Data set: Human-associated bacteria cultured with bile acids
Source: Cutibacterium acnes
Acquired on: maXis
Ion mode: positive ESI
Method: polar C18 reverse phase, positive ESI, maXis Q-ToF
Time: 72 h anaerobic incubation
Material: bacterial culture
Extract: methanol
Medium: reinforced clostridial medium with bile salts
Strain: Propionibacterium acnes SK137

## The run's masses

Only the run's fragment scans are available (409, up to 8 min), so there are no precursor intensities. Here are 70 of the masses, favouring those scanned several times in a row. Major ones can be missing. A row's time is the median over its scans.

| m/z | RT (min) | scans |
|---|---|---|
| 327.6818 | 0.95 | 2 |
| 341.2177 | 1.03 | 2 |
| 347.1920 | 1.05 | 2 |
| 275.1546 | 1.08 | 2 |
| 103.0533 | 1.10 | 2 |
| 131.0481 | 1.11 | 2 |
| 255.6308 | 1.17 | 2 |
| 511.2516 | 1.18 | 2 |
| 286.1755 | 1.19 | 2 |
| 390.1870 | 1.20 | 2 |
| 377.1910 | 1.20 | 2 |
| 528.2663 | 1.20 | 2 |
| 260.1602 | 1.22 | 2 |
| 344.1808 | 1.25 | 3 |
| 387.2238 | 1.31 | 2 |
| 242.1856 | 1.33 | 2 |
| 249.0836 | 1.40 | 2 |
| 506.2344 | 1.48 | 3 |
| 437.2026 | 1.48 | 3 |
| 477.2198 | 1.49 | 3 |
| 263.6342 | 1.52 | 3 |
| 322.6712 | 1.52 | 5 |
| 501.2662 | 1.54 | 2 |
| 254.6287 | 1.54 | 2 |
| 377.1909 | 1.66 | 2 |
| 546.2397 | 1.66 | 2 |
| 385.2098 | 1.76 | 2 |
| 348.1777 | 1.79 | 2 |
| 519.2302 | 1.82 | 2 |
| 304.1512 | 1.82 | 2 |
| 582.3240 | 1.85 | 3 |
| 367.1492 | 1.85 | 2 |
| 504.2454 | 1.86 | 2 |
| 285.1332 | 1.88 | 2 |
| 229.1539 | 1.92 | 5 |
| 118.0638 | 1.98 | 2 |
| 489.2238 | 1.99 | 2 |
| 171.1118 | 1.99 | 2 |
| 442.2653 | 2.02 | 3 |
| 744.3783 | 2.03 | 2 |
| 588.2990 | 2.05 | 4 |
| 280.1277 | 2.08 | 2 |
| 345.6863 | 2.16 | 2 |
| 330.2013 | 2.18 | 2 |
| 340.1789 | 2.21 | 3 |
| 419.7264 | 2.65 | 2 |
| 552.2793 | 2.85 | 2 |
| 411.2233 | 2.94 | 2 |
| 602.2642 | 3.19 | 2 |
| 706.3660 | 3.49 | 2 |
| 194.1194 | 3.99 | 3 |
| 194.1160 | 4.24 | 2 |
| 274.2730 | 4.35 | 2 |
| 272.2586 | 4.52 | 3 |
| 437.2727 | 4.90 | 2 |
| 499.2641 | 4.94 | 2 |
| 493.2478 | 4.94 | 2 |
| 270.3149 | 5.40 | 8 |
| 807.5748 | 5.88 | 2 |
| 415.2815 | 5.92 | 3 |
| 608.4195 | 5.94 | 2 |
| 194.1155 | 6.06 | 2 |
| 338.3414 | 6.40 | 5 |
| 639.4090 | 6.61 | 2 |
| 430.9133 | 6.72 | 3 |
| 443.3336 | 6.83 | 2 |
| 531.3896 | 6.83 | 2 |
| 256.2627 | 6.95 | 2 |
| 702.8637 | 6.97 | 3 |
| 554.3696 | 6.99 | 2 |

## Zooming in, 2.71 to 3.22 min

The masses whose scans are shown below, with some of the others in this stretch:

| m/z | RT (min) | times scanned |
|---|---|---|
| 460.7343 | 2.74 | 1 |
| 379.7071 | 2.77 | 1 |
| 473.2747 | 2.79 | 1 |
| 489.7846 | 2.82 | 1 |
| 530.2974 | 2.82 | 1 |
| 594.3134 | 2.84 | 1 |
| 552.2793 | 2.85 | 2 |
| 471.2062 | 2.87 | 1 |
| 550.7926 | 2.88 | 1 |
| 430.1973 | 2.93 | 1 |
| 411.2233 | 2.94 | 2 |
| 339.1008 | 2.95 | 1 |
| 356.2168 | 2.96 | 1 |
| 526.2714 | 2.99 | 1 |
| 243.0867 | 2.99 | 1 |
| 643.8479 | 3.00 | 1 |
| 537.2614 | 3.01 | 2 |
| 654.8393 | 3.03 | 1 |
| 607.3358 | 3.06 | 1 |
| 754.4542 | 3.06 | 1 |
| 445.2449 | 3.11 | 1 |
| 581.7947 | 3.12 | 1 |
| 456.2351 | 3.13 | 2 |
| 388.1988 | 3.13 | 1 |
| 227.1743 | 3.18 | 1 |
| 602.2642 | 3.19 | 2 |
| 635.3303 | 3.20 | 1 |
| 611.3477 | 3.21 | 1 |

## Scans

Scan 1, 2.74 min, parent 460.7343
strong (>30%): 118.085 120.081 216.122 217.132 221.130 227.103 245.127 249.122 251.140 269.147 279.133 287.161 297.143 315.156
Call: Low-mass fragments fit 120.081 C8H10N+, 118.085 C5H12NO2+. Commonly read as 120.081 (phenylalanine immonium), though other structures fit.

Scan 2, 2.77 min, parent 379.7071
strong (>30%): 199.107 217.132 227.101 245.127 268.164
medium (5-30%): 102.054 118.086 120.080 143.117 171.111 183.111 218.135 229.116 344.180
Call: Low-mass fragments fit 120.080 C8H10N+, 118.086 C5H12NO2+. Commonly read as 120.080 (phenylalanine immonium), though other structures fit.

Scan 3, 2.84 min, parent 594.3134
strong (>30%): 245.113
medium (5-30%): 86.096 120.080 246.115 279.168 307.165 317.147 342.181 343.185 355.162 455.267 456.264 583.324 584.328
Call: Low-mass fragments fit 120.080 C8H10N+, 86.096 C5H12N+.

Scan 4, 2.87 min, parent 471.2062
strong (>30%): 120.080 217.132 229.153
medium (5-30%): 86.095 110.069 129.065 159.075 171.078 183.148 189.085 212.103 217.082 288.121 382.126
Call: No confident match or formula.

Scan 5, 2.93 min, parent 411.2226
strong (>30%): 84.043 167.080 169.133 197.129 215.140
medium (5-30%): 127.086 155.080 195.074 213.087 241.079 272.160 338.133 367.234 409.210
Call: Tentative composition C19H31N4O6+. This scan alone may not settle the call. Confidence 0.76.
Annotated peaks: m/z 367.234 C18H31N4O4+ (loss of CO2) | m/z 338.133 C15H20N3O6+ (loss of C4H11N) | m/z 272.160 C12H22N3O4+ (loss of C7H9NO2) | m/z 215.140 C10H19N2O3+ (loss of C9H12N2O3) | m/z 213.087 C9H13N2O4+ (loss of C10H18N2O2) | m/z 197.129 C10H17N2O2+ | m/z 169.133 C9H17N2O+ | m/z 127.086 C6H11N2O+

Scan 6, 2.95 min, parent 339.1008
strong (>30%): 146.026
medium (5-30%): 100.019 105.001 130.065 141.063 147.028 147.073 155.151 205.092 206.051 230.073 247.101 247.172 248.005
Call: Tentative composition C15H19N2O5S+. This scan alone may not settle the call. Confidence 0.79.
Annotated peaks: m/z 205.092 C12H15NS+• | m/z 146.026 C5H8NO2S+ (loss of C10H11NO3) | m/z 130.065 C9H8N+ | m/z 105.001 C3H5O2S+

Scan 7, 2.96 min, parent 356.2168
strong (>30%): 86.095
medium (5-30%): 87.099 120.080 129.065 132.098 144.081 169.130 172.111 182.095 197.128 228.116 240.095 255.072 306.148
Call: Tentative composition C17H30N3O5+. This scan alone may not settle the call.

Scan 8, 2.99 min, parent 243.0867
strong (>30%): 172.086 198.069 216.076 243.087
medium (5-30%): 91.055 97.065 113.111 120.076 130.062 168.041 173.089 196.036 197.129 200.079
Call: Tentative composition C12H11N4O2+.

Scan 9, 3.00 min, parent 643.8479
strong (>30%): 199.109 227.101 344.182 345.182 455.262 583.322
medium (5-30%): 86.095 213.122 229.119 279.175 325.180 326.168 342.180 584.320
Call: Not annotated.

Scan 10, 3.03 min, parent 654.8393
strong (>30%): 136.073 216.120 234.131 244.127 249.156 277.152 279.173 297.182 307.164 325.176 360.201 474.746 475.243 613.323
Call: Unknown.

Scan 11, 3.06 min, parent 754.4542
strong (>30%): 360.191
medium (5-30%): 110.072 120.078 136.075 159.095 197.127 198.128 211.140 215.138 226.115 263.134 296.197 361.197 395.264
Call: Tentative composition C39H60N7O8+. This scan alone may not settle the call. Confidence 0.60.
Annotated peaks: m/z 296.197 C15H26N3O3+ | m/z 226.115 C5H16N5O5+ | m/z 215.138 C10H19N2O3+ | m/z 211.140 C6H19N4O4+ | m/z 198.128 C14H16N+ | m/z 197.127 C8H15N5O+• | m/z 136.075 C8H10NO+ | m/z 120.078 C3H10N3O2+

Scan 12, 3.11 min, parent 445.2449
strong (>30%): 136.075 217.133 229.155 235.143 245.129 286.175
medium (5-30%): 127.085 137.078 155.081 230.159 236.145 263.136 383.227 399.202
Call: Neutral losses: C2H6O to 399.202. Formula candidates: C23H33N4O5+ 0.14.

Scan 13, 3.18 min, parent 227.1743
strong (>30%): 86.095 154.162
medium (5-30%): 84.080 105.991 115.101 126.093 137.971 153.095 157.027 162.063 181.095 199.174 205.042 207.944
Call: The ion is C12H23N2O2+. This scan alone may not settle the call.

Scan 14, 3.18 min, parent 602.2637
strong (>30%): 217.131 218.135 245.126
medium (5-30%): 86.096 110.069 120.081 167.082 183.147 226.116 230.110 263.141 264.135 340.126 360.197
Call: Likely formula C29H39N5O7S ([M+H]+, ion C29H40N5O7S+). This scan alone may not settle the call. Confidence 0.89.
Chance of each structure for C29H39N5O7S [M+H]+: CSCCC(NC(=O)C1CCC(=O)N1)C(=O)N1CCCC1C(=O)NC(Cc1ccccc1)C(=O)N1CCCC1C(=O)O (in silico) 0.18 | other 0.82
Annotated peaks: m/z 340.126 C13H18N5O6+ | m/z 264.135 C13H18N3O3+ | m/z 167.082 C8H11N2O2+ | m/z 120.081 C8H10N+ | m/z 86.096 C5H12N+

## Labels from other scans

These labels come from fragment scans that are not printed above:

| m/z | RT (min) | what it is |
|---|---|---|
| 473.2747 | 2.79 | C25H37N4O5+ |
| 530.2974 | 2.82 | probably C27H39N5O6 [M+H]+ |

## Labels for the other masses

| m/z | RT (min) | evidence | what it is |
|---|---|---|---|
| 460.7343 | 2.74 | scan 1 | unknown |
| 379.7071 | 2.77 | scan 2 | unknown |
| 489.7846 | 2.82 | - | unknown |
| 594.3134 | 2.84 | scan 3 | unknown |
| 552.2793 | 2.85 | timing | probably [M+Na]+ of the molecule that gives 530.2974 (C27H39N5O6) |
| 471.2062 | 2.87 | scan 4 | unknown |
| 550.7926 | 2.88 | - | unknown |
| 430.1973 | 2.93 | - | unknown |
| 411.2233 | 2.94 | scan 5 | tentatively C19H31N4O6+ |
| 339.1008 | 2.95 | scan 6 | tentatively C15H19N2O5S+ |
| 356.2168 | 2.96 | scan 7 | tentatively C17H30N3O5+ |
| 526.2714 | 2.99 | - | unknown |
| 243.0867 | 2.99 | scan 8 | tentatively C12H11N4O2+ |
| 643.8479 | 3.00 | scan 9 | unknown |
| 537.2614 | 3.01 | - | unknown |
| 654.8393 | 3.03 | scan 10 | unknown |
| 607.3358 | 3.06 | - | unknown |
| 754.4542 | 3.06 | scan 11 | tentatively C39H60N7O8+ |
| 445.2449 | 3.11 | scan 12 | unknown |
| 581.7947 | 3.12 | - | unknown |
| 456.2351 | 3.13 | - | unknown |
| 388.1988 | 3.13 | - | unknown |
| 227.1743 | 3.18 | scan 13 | probably C12H23N2O2+ |
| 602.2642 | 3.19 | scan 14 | probably C29H39N5O7S [M+H]+ |
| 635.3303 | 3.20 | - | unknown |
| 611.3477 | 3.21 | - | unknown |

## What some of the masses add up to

- At 2.82 min, 2 masses probably come from one molecule, C27H39N5O6: 530.2974 [M+H]+ and 552.2793 [M+Na]+.